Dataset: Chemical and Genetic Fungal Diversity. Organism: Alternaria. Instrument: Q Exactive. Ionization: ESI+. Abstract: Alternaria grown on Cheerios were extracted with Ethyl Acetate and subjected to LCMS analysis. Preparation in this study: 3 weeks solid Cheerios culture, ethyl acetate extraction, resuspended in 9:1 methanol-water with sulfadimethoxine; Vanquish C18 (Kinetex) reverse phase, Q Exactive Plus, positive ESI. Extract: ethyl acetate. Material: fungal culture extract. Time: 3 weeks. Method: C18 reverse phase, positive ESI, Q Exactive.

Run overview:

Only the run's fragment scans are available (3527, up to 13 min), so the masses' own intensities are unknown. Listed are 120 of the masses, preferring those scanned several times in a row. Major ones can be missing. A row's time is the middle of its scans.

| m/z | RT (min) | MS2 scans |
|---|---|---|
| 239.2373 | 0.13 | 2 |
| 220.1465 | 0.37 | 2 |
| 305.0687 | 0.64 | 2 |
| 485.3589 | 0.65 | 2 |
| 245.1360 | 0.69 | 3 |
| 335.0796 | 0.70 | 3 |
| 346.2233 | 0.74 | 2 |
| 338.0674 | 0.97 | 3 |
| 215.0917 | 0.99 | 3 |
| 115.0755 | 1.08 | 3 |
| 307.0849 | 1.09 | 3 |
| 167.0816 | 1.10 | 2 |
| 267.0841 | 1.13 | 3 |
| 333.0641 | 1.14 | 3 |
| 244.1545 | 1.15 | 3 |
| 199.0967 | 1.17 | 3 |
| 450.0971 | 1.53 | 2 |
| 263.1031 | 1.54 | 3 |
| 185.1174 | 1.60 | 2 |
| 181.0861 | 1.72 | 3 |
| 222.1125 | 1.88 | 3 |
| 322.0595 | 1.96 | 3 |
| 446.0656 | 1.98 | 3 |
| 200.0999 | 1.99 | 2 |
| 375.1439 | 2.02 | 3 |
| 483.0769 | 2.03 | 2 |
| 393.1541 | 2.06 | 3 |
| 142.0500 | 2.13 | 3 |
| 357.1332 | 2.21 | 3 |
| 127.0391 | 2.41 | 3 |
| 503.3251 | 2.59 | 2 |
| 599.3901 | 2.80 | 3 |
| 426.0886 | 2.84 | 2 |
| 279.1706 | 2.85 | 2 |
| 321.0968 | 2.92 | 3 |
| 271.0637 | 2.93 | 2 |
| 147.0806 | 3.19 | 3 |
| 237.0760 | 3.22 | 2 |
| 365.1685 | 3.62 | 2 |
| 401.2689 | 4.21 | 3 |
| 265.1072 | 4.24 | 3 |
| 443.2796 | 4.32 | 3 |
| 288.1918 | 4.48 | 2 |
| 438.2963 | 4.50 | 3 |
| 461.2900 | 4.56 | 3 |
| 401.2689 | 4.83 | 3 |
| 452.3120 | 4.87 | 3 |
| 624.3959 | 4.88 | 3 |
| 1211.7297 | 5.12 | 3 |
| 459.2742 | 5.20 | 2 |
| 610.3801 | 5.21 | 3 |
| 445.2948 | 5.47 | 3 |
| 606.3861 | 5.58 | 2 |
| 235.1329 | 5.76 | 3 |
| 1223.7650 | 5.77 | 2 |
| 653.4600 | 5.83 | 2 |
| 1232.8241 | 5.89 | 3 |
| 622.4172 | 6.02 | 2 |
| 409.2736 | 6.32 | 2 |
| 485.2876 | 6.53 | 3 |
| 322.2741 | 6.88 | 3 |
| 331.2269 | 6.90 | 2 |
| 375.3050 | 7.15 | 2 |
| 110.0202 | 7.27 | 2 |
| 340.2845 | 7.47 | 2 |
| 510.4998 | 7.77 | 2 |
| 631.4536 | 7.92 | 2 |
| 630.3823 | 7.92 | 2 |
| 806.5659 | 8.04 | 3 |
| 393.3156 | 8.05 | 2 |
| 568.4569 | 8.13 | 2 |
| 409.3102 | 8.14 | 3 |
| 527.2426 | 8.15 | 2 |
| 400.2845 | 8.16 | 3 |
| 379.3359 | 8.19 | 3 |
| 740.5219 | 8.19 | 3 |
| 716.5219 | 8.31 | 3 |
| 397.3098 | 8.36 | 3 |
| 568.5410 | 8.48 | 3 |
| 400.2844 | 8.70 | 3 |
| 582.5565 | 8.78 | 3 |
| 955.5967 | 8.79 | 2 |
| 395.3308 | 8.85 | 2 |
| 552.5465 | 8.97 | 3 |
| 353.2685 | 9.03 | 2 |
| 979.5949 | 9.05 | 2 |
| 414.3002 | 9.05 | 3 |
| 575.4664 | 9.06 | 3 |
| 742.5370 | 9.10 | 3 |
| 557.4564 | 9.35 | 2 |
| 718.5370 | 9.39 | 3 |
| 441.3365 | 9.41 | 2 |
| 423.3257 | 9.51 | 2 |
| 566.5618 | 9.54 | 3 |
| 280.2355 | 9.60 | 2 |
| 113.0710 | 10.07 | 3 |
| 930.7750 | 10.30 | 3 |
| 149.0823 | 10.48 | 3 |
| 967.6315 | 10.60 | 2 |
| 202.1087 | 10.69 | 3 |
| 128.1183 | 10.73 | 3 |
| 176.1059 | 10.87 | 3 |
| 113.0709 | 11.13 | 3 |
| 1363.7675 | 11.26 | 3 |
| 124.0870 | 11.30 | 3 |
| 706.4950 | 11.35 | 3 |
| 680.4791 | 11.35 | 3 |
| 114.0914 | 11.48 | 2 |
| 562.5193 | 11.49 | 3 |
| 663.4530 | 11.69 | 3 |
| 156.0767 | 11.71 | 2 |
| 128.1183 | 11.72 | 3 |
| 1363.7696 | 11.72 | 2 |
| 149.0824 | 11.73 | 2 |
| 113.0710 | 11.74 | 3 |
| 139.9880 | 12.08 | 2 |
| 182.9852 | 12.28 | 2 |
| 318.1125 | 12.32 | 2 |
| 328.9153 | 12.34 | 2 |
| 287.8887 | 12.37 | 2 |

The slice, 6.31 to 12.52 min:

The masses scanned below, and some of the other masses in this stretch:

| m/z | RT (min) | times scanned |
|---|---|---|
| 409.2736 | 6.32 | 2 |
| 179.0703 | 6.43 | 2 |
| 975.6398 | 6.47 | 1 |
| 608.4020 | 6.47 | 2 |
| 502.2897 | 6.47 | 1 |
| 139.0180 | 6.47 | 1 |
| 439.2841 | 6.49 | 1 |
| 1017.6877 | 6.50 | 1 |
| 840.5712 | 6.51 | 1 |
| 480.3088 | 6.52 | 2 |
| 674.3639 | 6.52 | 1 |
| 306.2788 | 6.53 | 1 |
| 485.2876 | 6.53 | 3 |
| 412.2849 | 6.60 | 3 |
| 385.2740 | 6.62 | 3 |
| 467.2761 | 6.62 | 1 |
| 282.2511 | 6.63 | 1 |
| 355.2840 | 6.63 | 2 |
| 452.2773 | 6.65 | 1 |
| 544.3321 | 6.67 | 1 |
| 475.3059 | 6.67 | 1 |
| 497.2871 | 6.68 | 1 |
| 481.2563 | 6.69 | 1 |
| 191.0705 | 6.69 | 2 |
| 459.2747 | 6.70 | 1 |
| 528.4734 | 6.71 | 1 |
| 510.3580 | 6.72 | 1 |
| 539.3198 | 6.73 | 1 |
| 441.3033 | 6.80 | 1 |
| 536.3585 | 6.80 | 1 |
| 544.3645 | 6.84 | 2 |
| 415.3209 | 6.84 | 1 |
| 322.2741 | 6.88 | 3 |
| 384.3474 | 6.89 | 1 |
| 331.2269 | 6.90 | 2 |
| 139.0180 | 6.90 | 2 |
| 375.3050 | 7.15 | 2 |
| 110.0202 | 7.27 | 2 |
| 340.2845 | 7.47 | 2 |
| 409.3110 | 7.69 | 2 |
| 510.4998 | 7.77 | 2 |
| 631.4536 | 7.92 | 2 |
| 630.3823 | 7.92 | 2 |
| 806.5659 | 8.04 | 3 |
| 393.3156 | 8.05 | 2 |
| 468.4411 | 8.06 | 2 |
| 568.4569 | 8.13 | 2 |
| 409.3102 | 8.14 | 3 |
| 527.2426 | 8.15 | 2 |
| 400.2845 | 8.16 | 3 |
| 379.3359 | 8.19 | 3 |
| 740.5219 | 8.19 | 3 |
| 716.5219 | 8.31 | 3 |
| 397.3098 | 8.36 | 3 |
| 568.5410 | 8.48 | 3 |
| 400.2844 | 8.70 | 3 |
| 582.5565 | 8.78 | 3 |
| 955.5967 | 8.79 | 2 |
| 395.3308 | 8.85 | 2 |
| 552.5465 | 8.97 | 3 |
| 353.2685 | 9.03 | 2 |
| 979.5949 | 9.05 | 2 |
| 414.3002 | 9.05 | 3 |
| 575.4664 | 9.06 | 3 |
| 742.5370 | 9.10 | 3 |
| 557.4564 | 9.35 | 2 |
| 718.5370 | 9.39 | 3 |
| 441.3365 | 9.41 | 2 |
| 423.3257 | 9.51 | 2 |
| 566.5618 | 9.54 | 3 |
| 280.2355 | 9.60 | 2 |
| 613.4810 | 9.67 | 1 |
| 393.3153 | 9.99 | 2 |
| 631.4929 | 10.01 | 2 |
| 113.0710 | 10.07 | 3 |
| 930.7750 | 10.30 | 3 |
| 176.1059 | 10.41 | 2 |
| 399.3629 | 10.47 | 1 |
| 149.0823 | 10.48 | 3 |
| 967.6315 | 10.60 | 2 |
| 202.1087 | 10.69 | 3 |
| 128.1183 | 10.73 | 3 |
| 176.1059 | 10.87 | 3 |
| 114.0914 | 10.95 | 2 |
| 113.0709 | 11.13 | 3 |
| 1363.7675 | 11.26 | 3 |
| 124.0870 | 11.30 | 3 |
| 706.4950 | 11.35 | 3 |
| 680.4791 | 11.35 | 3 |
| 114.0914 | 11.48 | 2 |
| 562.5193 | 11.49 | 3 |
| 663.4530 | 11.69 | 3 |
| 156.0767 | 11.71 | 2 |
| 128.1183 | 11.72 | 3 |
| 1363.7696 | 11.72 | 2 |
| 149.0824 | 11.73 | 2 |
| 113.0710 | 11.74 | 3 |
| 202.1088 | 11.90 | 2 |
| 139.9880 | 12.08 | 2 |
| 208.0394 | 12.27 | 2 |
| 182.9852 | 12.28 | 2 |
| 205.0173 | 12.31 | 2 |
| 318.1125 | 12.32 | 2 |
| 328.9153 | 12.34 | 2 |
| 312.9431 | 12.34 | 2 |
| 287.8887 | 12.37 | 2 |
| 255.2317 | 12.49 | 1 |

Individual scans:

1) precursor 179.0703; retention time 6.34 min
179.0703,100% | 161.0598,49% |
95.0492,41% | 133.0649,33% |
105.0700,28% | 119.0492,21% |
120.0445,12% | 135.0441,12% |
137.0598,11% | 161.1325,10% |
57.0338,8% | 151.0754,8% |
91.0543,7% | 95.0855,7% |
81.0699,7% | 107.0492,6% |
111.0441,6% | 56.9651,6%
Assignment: Ion C10H11O3+, likely [M+H]+ of C10H10O3; structure open. (p = 0.86).
Annotated peaks:
57.0338 = C3H5O+
81.0699 = C6H9+ (C4H2O3 lost)
91.0543 = C7H7+ (C3H4O3 lost)
95.0492 = C6H7O+ (C4H4O2 lost)
95.0855 = C7H11+ (C3O3 lost)
105.0700 = C8H9+ (C2H2O3 lost)
107.0492 = C7H7O+ (C3H4O2 lost)
111.0441 = C6H7O2+ (C4H4O lost)
119.0492 = C8H7O+ (C2H4O2 lost)
133.0649 = C9H9O+ (CH2O2 lost)
135.0441 = C8H7O2+ (C2H4O lost)
137.0598 = C8H9O2+ (C2H2O lost)
151.0754 = C9H11O2+ (CO lost)
161.0598 = C10H9O2+ (H2O lost)
179.0703 = precursor

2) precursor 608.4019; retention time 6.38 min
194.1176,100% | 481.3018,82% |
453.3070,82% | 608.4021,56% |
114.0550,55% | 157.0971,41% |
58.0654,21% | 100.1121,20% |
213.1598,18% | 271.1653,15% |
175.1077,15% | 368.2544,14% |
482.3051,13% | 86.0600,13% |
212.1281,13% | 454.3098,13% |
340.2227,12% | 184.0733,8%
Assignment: Ion C31H54N5O7+, likely [M+H]+ of C31H53N5O7; structure open. (p = 1.00). Class: Peptidomimetics.
Chance of each structure for C31H53N5O7 [M+H]+:
CCC(C)C1NC(=O)C2CCCN2C(=O)C(C(C)CC)OC(=O)CCNC(=O)C(C)N(C)C(=O)C(C(C)CC)N(C)C1=O, p=7%
CCC(C)C1N=C(O)C2CCCN2C(=O)C(CC(C)C)OC(=O)CCN=C(O)C(C)N(C)C(=O)C(C(C)CC)N(C)C1=O, p=6%
other, p=87%
Annotated peaks:
58.0654 = C3H8N+
86.0600 = C4H8NO+
100.1121 = C6H14N+
114.0550 = C5H8NO2+
157.0971 = C7H13N2O2+
175.1077 = C7H15N2O3+
194.1176 = C11H16NO2+
212.1281 = C11H18NO3+
213.1598 = C11H21N2O2+
271.1653 = C13H23N2O4+
340.2227 = C17H30N3O4+
368.2544 = C19H34N3O4+
453.3070 = C23H41N4O5+
481.3018 = C24H41N4O6+
608.4021 = precursor

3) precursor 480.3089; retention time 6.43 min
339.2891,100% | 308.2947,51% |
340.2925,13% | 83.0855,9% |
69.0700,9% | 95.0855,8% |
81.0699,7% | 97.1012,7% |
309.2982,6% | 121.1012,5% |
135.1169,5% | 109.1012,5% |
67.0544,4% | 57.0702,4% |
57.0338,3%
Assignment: Lipid: LPE 18:1 (C23H46NO7P, [M+H]+). The chain is known only by its carbons and double bonds.
Annotated peaks:
57.0702 = C4H9+
67.0544 = C5H7+
69.0700 = C5H9+
81.0699 = C6H9+
83.0855 = C6H11+
95.0855 = C7H11+
97.1012 = C7H13+
109.1012 = C8H13+
121.1012 = C9H13+
135.1169 = C10H15+
308.2947 = C20H38NO+
339.2891 = C21H39O3+

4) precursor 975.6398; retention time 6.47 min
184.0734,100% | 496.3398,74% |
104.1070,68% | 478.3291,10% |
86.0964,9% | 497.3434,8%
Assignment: Low-mass fragments fit 104.1070 C5H14NO+, 86.0964 C5H12N+. Often a marker: 104.1070 (choline); isomers are possible.

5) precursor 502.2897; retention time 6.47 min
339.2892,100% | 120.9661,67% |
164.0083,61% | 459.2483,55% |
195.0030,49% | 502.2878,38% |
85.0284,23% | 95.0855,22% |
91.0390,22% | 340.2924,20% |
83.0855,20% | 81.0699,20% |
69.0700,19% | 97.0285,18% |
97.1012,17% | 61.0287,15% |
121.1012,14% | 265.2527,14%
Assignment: Comes out with scan 3, and together they fit one molecule, C23H46NO7P, as [M+H]+ there and [M+Na]+ here. That would make the ion C23H46NNaO7P+.
Annotated peaks:
61.0287 = C2H5O2+
69.0700 = C5H9+
81.0699 = C6H9+
83.0855 = C6H11+
85.0284 = C4H5O2+
91.0390 = C3H7O3+
95.0855 = C7H11+
97.0285 = C5H5O2+
97.1012 = C7H13+
121.1012 = C9H13+
164.0083 = C2H8NNaO4P+
195.0030 = C3H9NaO6P+
265.2527 = C18H33O+
339.2892 = C21H39O3+
459.2483 = C21H41NaO7P+ (C2H5N lost)
502.2878 = precursor

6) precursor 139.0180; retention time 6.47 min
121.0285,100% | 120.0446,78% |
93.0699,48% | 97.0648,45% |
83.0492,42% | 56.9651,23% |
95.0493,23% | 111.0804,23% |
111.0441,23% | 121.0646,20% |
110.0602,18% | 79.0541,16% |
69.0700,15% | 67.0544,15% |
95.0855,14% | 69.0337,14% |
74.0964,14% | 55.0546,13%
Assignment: Likely calcium adduct ion: CaC4H7N2O+. This scan alone may not settle the call. (p = 0.77)

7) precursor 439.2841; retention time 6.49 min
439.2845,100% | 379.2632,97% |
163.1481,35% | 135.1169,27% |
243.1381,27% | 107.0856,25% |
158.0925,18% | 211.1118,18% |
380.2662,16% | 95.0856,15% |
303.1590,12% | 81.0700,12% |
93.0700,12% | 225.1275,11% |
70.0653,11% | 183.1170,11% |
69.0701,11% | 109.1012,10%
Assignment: Precursor loses C2H4O2 to 379.2632. Low-mass fragments fit 163.1481 C12H19+, 158.0925 C6H12N3O2+, 135.1169 C10H15+, 109.1012 C8H13+, 107.0856 C8H11+, 95.0856 C7H11+, 93.0700 C7H9+, 81.0700 C6H9+, 70.0653 C4H8N+, 69.0701 C5H9+.

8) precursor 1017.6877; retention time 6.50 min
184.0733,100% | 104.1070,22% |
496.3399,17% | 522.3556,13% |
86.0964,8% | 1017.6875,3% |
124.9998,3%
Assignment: Low-mass fragments fit 104.1070 C5H14NO+, 86.0964 C5H12N+. Often a marker: 104.1070 (choline); isomers are possible.

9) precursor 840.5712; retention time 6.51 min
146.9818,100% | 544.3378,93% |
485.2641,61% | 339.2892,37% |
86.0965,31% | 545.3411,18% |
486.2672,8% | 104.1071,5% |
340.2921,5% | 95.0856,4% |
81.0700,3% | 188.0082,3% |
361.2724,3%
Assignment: Ion formula probably C42H82NO15+. This scan alone may not settle the call.

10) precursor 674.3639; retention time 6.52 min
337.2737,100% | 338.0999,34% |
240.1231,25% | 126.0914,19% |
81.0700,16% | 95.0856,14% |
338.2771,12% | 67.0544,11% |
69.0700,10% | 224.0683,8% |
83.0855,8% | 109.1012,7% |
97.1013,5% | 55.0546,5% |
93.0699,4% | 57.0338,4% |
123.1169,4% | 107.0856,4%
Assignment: Low-mass fragments fit 126.0914 C7H12NO+, 109.1012 C8H13+, 95.0856 C7H11+, 83.0855 C6H11+, 81.0700 C6H9+, 69.0700 C5H9+, 67.0544 C5H7+.

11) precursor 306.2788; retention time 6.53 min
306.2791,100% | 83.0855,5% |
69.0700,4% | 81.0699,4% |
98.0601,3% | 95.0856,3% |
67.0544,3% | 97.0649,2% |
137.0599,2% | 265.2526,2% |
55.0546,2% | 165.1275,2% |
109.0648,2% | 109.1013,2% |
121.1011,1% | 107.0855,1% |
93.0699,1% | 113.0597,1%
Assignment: Ion formula probably C20H36NO+. (p = 0.87).
Annotated peaks:
55.0546 = C4H7+
67.0544 = C5H7+
69.0700 = C5H9+
81.0699 = C6H9+
83.0855 = C6H11+
93.0699 = C7H9+
95.0856 = C7H11+
97.0649 = C6H9O+
98.0601 = C5H8NO+
107.0855 = C8H11+
109.0648 = C7H9O+
109.1013 = C8H13+
121.1011 = C9H13+
165.1275 = C11H17O+
265.2526 = C18H33O+ (C2H3N lost)
306.2791 = precursor

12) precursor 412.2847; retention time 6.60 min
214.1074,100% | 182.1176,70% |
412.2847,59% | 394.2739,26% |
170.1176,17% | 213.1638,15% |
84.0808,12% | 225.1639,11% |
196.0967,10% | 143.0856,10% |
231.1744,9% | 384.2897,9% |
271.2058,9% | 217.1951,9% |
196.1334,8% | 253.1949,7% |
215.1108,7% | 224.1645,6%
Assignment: The ion is C26H38NO3+. (p = 0.99).
Annotated peaks:
84.0808 = C5H10N+
143.0856 = C11H11+
170.1176 = C9H16NO2+
182.1176 = C10H16NO2+
196.0967 = C10H14NO3+
196.1334 = C11H18NO2+
213.1638 = C16H21+
217.1951 = C16H25+
224.1645 = C13H22NO2+
225.1639 = C17H21+
231.1744 = C16H23O+
253.1949 = C19H25+
271.2058 = C19H27O+
384.2897 = C25H38NO2+ (CO lost)
394.2739 = C26H36NO2+ (H2O lost)
412.2847 = precursor

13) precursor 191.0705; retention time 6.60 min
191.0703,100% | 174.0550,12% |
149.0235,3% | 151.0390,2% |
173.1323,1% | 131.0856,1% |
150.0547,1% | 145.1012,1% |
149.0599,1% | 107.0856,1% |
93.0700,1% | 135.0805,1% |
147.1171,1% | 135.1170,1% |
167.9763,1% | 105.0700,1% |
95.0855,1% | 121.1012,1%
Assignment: The ion is C11H11O3+. May be an in-source fragment.

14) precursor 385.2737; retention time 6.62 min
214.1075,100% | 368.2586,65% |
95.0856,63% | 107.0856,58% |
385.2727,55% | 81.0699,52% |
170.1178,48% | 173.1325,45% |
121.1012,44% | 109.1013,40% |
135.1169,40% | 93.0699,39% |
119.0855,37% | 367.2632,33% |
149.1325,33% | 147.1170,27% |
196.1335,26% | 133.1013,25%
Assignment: Precursor loses H2O to 367.2632. Low-mass fragments fit 173.1325 C13H17+, 170.1178 C9H16NO2+, 149.1325 C11H17+, 147.1170 C11H15+, 135.1169 C10H15+, 133.1013 C10H13+, 121.1012 C9H13+, 119.0855 C9H11+, 109.1013 C8H13+, 107.0856 C8H11+, 95.0856 C7H11+, 93.0699 C7H9+, 81.0699 C6H9+.

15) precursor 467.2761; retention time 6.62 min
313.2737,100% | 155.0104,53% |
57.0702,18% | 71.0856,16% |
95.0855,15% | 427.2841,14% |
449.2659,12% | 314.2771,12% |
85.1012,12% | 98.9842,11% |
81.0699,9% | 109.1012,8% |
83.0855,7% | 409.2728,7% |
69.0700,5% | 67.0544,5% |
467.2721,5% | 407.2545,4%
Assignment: Ion formula probably C22H44O8P+. (p = 0.68). Class: Glycerophospholipids.
Annotated peaks:
57.0702 = C4H9+
67.0544 = C5H7+
69.0700 = C5H9+
71.0856 = C5H11+
81.0699 = C6H9+
83.0855 = C6H11+
85.1012 = C6H13+
95.0855 = C7H11+
98.9842 = H4O4P+
109.1012 = C8H13+
155.0104 = C3H8O5P+
313.2737 = C19H37O3+
407.2545 = C20H40O6P+ (C2H4O2 lost)
409.2728 = C20H42O6P+ (C2H2O2 lost)
449.2659 = C22H42O7P+ (H2O lost)
467.2721 = precursor

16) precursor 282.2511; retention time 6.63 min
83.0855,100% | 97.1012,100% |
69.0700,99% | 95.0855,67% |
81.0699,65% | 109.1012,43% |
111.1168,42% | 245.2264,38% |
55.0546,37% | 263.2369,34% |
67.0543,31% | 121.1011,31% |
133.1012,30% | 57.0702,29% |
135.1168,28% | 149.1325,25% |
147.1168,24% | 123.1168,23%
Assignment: Ion formula probably C18H33O2+. What was isolated is the M+1 isotope of that ion. (p = 0.86)

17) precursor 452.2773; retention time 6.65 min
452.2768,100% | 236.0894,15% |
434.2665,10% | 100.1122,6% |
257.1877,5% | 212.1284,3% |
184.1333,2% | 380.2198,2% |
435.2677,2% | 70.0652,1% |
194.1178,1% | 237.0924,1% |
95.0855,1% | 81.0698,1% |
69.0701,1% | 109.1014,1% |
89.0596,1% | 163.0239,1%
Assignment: Likely Antibiotic PF 1052, CCC(C)C1C(=O)C(=C(O)C2C3C(C)CC(C)CC3C=CC2C2(C)OC2C)C(=O)N1C or a close isomer (C26H39NO4, [M+Na]+). (p = 0.78).
Chance of each structure for C26H39NO4 [M+Na]+:
Antibiotic PF 1052, CCC(C)C1C(=O)C(=C(O)C2C3C(C)CC(C)CC3C=CC2C2(C)OC2C)C(=O)N1C, p=31%
CC(C)CC1C(=O)C(=C(O)C2C3C(C)CC(C)CC3C=CC2C2(C)OC2C)C(=O)N1C, p=4%
Myceliothermophin F, CC=C(C)C1C(C)=CC2(C)CC(C)(O)CCC2C1C(=O)C1=CC(O)(CC(C)C)NC1=O, p=3%
other, p=62%
Annotated peaks:
69.0701 = C5H9+
70.0652 = C4H8N+
81.0698 = C6H9+
95.0855 = C7H11+
100.1122 = C6H14N+
109.1014 = C8H13+
184.1333 = C10H18NO2+
194.1178 = C11H16NO2+
212.1284 = C11H18NO3+
236.0894 = C10H15NNaO4+
257.1877 = C16H26NaO+
380.2198 = C22H31NNaO3+ (C4H8O lost)
434.2665 = C26H37NNaO3+ (H2O lost)
452.2768 = precursor

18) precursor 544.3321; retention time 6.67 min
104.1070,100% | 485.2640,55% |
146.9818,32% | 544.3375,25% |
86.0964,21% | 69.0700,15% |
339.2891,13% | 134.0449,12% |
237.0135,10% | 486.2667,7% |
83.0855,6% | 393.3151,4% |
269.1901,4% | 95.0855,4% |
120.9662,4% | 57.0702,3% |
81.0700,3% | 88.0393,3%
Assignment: Ion formula probably C24H50NO12+. The call may need more than this one scan. (p = 0.61).
Annotated peaks:
69.0700 = C5H9+
83.0855 = C6H11+
269.1901 = C19H25O+
339.2891 = C21H39O3+
544.3375 = precursor

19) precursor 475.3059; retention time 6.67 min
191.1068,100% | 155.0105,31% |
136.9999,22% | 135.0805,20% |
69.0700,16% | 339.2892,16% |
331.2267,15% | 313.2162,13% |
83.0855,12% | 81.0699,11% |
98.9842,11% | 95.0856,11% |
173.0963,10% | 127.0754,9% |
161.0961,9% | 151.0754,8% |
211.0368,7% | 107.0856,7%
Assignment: Ion formula probably C28H43O6+. (p = 0.63).
Annotated peaks:
69.0700 = C5H9+
81.0699 = C6H9+
83.0855 = C6H11+
95.0856 = C7H11+
107.0856 = C8H11+
127.0754 = C7H11O2+
135.0805 = C9H11O+
151.0754 = C9H11O2+
161.0961 = C11H13O+
173.0963 = C12H13O+
191.1068 = C12H15O2+
313.2162 = C21H29O2+
331.2267 = C21H31O3+
339.2892 = C21H39O3+

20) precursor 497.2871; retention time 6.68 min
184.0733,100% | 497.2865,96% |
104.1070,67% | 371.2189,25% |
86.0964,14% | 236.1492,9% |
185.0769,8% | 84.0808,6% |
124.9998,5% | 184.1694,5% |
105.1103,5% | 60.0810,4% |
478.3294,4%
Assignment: Low-mass fragments fit 104.1070 C5H14NO+, 86.0964 C5H12N+, 84.0808 C5H10N+. Often a marker: 104.1070 (choline); isomers are possible.

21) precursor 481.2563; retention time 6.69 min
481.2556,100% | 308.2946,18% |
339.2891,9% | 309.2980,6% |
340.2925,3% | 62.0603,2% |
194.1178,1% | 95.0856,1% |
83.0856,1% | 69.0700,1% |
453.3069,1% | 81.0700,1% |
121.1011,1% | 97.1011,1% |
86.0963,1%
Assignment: The ion is C27H38NaO6+. Another ion of the same compound would help confirm this.

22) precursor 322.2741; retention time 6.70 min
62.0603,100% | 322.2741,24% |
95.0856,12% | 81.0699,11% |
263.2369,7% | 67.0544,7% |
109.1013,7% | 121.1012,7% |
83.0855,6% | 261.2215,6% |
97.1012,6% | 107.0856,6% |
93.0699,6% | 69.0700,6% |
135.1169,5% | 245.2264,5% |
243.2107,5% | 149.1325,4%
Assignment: A weak lead: NAE 18:3, C20H35NO2, [M+H]+. (p = 0.97).
Annotated peaks:
62.0603 = C2H8NO+
67.0544 = C5H7+
69.0700 = C5H9+
81.0699 = C6H9+
83.0855 = C6H11+
93.0699 = C7H9+
95.0856 = C7H11+
97.1012 = C7H13+
107.0856 = C8H11+
109.1013 = C8H13+
121.1012 = C9H13+
135.1169 = C10H15+
243.2107 = C18H27+
245.2264 = C18H29+ (C2H7NO2 lost)
261.2215 = C18H29O+ (C2H7NO lost)
263.2369 = C18H31O+ (C2H5NO lost)
322.2741 = precursor

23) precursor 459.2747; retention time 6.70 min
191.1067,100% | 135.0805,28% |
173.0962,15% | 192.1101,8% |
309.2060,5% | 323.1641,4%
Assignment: Likely CCCCOCCOCC(O)COc1ccc(C(C)(C)c2ccc(OCC3CO3)cc2)cc1 (C27H38O6, [M+H]+). (p = 0.71). Class: Benzene and substituted derivatives.
Chance of each structure for C27H38O6 [M+H]+:
CCCCOCCOCC(O)COc1ccc(C(C)(C)c2ccc(OCC3CO3)cc2)cc1, p=71%
other, p=29%
Annotated peaks:
135.0805 = C9H11O+
173.0962 = C12H13O+
191.1067 = C12H15O2+
309.2060 = C18H29O4+

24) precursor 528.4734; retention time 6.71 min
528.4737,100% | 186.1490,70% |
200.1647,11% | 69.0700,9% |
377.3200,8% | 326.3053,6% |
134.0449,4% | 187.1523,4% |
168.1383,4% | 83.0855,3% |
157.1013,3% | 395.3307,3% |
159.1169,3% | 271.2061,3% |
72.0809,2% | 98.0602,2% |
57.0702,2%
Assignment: Ion formula probably C30H62N3O4+. (p = 0.56).
Annotated peaks:
69.0700 = C5H9+
83.0855 = C6H11+
134.0449 = C4H8NO4+
157.1013 = C12H13+
168.1383 = C10H18NO+
186.1490 = C10H20NO2+
200.1647 = C11H22NO2+
326.3053 = C20H40NO2+
528.4737 = precursor

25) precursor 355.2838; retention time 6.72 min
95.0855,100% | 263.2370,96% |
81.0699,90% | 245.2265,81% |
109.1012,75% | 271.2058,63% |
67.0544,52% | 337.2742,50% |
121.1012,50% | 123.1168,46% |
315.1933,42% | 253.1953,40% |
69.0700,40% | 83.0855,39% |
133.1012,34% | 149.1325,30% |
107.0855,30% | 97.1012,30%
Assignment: Ion C21H39O4+, likely [M+H]+ of C21H38O4; structure open. (p = 0.96).
Annotated peaks:
67.0544 = C5H7+
69.0700 = C5H9+
81.0699 = C6H9+
83.0855 = C6H11+
95.0855 = C7H11+
97.1012 = C7H13+
107.0855 = C8H11+
109.1012 = C8H13+
121.1012 = C9H13+
123.1168 = C9H15+
133.1012 = C10H13+
149.1325 = C11H17+
245.2265 = C18H29+
253.1953 = C19H25+
263.2370 = C18H31O+ (C3H8O3 lost)
271.2058 = C19H27O+
337.2742 = C21H37O3+ (H2O lost)

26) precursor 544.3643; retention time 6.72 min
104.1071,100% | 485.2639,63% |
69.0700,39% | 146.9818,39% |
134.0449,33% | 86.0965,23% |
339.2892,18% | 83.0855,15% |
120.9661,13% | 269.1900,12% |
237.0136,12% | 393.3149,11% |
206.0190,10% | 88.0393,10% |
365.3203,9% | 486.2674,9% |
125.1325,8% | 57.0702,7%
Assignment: Low-mass fragments fit 125.1325 C9H17+, 104.1071 C5H14NO+, 88.0393 C3H6NO2+, 86.0965 C5H12N+, 83.0855 C6H11+, 69.0700 C5H9+, 57.0702 C4H9+. Often a marker: 104.1071 (choline); isomers are possible.

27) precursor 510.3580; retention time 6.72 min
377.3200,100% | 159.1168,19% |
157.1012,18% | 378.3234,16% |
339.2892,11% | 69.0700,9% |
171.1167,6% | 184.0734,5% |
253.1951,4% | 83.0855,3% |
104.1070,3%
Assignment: Ion formula probably C32H48NO4+. (p = 0.88).
Annotated peaks:
69.0700 = C5H9+
157.1012 = C12H13+
159.1168 = C12H15+
171.1167 = C13H15+
339.2892 = C21H39O3+
377.3200 = C28H41+

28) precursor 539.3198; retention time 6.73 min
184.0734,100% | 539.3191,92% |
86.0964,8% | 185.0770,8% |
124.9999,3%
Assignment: Ion formula probably C25H49NO9P+. What was isolated is the M+1 isotope of that ion. (p = 0.52)

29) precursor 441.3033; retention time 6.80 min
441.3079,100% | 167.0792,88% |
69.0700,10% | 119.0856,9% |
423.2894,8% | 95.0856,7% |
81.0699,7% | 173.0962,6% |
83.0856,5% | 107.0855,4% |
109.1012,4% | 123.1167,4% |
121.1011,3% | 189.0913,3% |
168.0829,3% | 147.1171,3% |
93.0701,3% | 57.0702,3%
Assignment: Low-mass fragments fit 119.0856 C9H11+, 95.0856 C7H11+, 83.0856 C6H11+, 81.0699 C6H9+, 69.0700 C5H9+.

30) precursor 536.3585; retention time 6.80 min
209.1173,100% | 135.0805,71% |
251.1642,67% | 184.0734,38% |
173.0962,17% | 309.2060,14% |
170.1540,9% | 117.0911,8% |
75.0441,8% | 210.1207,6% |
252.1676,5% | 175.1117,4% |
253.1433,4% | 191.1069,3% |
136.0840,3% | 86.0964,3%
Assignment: Tentative formulas, best first: C30H50NO7+, score 0.79. Under C30H50NO7+: peaks explained: 309.2060 C18H29O4+, 251.1642 C15H23O3+, 209.1173 C12H17O3+, 173.0962 C12H13O+, 170.1540 C10H20NO+, 135.0805 C9H11O+, 117.0911 C6H13O2+, 75.0441 C3H7O2+.

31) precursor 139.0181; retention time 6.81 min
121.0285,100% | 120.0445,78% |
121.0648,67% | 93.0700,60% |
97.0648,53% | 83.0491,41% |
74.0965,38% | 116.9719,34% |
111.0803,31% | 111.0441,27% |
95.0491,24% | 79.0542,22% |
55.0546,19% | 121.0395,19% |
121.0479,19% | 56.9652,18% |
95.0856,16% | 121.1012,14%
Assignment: Likely calcium adduct ion: CaC4H7N2O+. This scan alone may not settle the call. (p = 0.77)

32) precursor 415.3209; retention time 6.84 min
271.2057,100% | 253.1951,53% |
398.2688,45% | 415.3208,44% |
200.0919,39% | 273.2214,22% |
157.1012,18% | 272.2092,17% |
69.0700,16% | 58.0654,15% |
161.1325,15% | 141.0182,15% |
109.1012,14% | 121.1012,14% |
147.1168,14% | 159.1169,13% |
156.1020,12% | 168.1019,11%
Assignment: Tentatively diosgenin, CC1CCC2(OC1)OC1CC3C4CC=C5CC(O)CCC5(C)C4CCC3(C)C1C2C (C27H42O3, [M+H]+). (p = 0.53).
Chance of each structure for C27H42O3 [M+H]+:
diosgenin, CC1CCC2(OC1)OC1CC3C4CC=C5CC(O)CCC5(C)C4CCC3(C)C1C2C, p=53%
CC1CCC2(OC1)OC1CC3C4CC(O)C5CC=CCC5(C)C4CCC3(C)C1C2C, p=5%
Pseudodiosgenin, CC1=C(CCC(C)CO)OC2CC3C4CC=C5CC(O)CCC5(C)C4CCC3(C)C12, p=4%
other, p=38%
Annotated peaks:
69.0700 = C5H9+
109.1012 = C8H13+
121.1012 = C9H13+
147.1168 = C11H15+
157.1012 = C12H13+
159.1169 = C12H15+
161.1325 = C12H17+
253.1951 = C19H25+
271.2057 = C19H27O+
273.2214 = C19H29O+
415.3208 = precursor

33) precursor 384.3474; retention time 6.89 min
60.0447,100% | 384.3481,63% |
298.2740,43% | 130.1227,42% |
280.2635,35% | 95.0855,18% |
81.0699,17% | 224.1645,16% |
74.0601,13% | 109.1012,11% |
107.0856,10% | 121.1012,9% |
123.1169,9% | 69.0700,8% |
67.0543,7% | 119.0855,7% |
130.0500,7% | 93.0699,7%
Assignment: A weak lead: Cer 23:1;O2, C23H45NO3, [M+H]+. (p = 0.53).
Annotated peaks:
60.0447 = C2H6NO+
67.0543 = C5H7+
69.0700 = C5H9+
74.0601 = C3H8NO+
81.0699 = C6H9+
93.0699 = C7H9+
95.0855 = C7H11+
107.0856 = C8H11+
109.1012 = C8H13+
119.0855 = C9H11+
121.1012 = C9H13+
123.1169 = C9H15+
130.0500 = C5H8NO3+
130.1227 = C7H16NO+
280.2635 = C18H34NO+
298.2740 = C18H36NO2+ (C5H10O lost)
384.3481 = precursor

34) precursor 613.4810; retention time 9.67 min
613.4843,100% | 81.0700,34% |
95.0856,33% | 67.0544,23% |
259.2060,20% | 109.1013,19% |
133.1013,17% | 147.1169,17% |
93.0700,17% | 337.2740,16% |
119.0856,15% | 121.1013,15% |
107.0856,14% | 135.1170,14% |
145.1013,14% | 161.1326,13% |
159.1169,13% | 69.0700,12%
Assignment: Ion C39H65O5+, likely [M+H]+ of C39H64O5; structure open. (p = 0.85).
Annotated peaks:
67.0544 = C5H7+
69.0700 = C5H9+
81.0700 = C6H9+
93.0700 = C7H9+
95.0856 = C7H11+
107.0856 = C8H11+
109.1013 = C8H13+
119.0856 = C9H11+
121.1013 = C9H13+
133.1013 = C10H13+
135.1170 = C10H15+
145.1013 = C11H13+
147.1169 = C11H15+
159.1169 = C12H15+
161.1326 = C12H17+
259.2060 = C18H27O+
337.2740 = C21H37O3+
613.4843 = precursor

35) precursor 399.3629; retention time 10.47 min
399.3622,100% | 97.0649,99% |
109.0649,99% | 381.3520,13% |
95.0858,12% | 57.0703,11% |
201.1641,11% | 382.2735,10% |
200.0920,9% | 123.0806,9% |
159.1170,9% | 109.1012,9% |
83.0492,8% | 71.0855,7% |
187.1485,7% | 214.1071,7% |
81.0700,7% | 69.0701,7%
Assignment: Tentatively campest-4-en-3-one, CC(C)C(C)CCC(C)C1CCC2C3CCC4=CC(=O)CCC4(C)C3CCC12C (C28H46O, [M+H]+). (p = 0.68). Class: Steroids and steroid derivatives.
Chance of each structure for C28H46O [M+H]+:
campest-4-en-3-one, CC(C)C(C)CCC(C)C1CCC2C3CCC4=CC(=O)CCC4(C)C3CCC12C, p=68%
CCC(C)CCCC(C)C1CCC2C3CCC4=CC(=O)CCC4(C)C3CCC12C, p=3%
other, p=29%
Annotated peaks:
57.0703 = C4H9+
69.0701 = C5H9+
71.0855 = C5H11+
81.0700 = C6H9+
83.0492 = C5H7O+
95.0858 = C7H11+
97.0649 = C6H9O+
109.0649 = C7H9O+
109.1012 = C8H13+
123.0806 = C8H11O+
159.1170 = C12H15+
187.1485 = C14H19+
201.1641 = C15H21+
381.3520 = C28H45+ (H2O lost)
399.3622 = precursor

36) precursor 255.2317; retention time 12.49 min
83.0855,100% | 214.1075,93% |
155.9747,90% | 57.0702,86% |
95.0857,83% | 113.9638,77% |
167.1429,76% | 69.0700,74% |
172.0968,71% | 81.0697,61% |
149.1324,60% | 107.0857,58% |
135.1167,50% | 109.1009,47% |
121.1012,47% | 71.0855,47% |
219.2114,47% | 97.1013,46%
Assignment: The ion is C16H31O2+. (p = 1.00).
Annotated peaks:
57.0702 = C4H9+
69.0700 = C5H9+
71.0855 = C5H11+
81.0697 = C6H9+
83.0855 = C6H11+
95.0857 = C7H11+
97.1013 = C7H13+
107.0857 = C8H11+
109.1009 = C8H13+
121.1012 = C9H13+
135.1167 = C10H15+
167.1429 = C11H19O+ (C5H12O lost)
219.2114 = C16H27+ (2 H2O lost)

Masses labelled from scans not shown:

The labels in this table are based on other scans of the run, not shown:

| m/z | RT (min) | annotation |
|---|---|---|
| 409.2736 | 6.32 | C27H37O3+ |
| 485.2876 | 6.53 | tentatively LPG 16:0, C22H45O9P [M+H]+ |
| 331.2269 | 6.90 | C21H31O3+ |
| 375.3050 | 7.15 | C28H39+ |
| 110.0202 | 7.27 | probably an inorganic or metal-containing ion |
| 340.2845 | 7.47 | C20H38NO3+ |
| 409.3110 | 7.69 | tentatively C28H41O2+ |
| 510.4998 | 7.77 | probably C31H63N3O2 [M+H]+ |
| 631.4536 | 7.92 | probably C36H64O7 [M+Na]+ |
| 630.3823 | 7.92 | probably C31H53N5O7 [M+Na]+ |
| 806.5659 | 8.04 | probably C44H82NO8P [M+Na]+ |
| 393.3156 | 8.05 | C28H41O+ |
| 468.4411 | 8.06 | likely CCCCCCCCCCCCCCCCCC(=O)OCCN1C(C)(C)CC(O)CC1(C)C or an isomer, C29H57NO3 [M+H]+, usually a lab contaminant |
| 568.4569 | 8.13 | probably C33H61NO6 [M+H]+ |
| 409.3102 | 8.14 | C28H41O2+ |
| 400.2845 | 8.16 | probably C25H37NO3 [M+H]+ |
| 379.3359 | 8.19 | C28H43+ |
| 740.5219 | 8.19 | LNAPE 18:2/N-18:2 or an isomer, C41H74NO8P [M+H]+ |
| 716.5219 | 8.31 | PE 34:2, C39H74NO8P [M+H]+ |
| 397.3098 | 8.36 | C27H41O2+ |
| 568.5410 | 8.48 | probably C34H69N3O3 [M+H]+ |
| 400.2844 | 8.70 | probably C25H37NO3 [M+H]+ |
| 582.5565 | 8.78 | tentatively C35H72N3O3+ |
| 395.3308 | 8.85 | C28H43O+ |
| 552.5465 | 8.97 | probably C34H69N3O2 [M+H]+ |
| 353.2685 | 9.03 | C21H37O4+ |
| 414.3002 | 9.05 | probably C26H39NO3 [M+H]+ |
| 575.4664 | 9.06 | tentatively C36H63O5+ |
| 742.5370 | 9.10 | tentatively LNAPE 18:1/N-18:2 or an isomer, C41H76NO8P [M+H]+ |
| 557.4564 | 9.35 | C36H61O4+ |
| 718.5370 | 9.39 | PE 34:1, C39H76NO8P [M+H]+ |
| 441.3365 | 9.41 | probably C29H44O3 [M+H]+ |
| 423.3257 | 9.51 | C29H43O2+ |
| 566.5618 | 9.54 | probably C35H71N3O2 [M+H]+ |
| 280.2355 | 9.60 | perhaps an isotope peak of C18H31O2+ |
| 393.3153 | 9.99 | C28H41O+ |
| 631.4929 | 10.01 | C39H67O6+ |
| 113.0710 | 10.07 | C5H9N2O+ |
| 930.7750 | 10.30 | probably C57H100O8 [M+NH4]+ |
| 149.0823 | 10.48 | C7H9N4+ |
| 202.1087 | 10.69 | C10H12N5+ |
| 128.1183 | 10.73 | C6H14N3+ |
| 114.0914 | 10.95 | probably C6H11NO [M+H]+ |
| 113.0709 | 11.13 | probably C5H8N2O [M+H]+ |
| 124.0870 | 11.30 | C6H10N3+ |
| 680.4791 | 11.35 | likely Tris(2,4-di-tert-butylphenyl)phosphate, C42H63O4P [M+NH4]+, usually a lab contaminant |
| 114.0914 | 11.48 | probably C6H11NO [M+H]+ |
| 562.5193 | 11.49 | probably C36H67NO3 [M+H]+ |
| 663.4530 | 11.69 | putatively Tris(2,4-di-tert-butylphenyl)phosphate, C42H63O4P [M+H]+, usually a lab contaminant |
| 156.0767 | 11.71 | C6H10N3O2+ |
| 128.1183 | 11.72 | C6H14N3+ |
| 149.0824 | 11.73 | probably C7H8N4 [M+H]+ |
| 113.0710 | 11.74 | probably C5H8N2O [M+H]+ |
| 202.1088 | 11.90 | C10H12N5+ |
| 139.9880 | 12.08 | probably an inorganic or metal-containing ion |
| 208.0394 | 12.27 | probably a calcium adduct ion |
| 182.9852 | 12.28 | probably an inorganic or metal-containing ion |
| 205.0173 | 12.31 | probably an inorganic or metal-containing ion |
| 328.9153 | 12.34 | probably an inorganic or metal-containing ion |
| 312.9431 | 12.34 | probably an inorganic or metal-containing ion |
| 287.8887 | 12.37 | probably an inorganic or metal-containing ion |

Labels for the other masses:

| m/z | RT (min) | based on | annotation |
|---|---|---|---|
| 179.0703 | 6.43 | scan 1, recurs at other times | probably C10H10O3 [M+H]+ (perhaps background, or a peak's tail) |
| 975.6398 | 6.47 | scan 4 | no label |
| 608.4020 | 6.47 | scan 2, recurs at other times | probably C31H53N5O7 [M+H]+ (perhaps background, or a peak's tail) |
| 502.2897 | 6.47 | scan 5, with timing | probably [M+Na]+ of the molecule that gives 480.3088 (LPE 18:1) |
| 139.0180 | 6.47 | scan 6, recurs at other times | probably a calcium adduct ion (perhaps background, or a peak's tail) |
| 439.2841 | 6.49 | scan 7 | no label |
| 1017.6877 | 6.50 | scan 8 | no label |
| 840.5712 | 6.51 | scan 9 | tentatively C42H82NO15+ |
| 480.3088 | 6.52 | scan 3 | LPE 18:1, C23H46NO7P [M+H]+ |
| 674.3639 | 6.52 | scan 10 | no label |
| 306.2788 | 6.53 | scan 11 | tentatively C20H36NO+ |
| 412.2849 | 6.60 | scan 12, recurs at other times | C26H38NO3+ (perhaps background, or a peak's tail) |
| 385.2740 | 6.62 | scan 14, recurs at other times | no label (perhaps background, or a peak's tail) |
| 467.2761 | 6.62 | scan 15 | tentatively C22H44O8P+ |
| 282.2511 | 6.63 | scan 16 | perhaps an isotope peak of C18H33O2+ |
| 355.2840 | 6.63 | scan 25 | probably C21H38O4 [M+H]+ |
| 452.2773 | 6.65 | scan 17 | likely Antibiotic PF 1052 or an isomer, C26H39NO4 [M+Na]+ |
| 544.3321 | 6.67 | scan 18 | tentatively C24H50NO12+ |
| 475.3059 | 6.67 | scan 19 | tentatively C28H43O6+ |
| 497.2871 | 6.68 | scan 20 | no label |
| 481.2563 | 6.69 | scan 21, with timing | probably [M+Na]+ of the molecule that gives 459.2747 (C27H38O6), usually a lab contaminant |
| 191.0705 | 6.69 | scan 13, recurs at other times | probably C11H11O3+ (perhaps background, or a peak's tail) |
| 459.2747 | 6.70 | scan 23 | likely CCCCOCCOCC(O)COc1ccc(C(C)(C)c2ccc(OCC3CO3)cc2)cc1, C27H38O6 [M+H]+, usually a lab contaminant |
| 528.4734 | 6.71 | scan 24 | tentatively C30H62N3O4+ |
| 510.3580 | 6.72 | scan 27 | tentatively C32H48NO4+ |
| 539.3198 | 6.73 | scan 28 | perhaps an isotope peak of C25H49NO9P+ |
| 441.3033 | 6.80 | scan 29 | no label |
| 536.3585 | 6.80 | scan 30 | no label |
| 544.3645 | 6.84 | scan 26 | no label |
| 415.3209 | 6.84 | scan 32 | tentatively diosgenin, C27H42O3 [M+H]+ |
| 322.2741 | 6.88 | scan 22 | tentatively NAE 18:3, C20H35NO2 [M+H]+ |
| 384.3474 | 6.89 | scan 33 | tentatively Cer 23:1;O2, C23H45NO3 [M+H]+ |
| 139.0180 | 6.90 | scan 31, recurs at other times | probably a calcium adduct ion (perhaps background, or a peak's tail) |
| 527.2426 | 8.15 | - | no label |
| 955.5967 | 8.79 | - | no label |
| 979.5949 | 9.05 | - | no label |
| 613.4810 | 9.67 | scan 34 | probably C39H64O5 [M+H]+ |
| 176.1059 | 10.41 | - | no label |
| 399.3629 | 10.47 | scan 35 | tentatively campest-4-en-3-one, C28H46O [M+H]+ |
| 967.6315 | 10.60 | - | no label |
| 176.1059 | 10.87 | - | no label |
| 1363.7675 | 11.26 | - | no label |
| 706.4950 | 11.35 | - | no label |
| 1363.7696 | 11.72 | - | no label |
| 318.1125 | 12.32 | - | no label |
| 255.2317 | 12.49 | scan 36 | C16H31O2+ |

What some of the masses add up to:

- At 6.52 min, 2 masses probably come from one molecule, LPE 18:1 (C23H46NO7P): 480.3088 [M+H]+ and 502.2897 [M+Na]+.
- At 6.70 min, 2 masses probably come from one molecule, likely CCCCOCCOCC(O)COc1ccc(C(C)(C)c2ccc(OCC3CO3)cc2)cc1 (C27H38O6), usually a lab contaminant: 459.2747 [M+H]+ and 481.2563 [M+Na]+.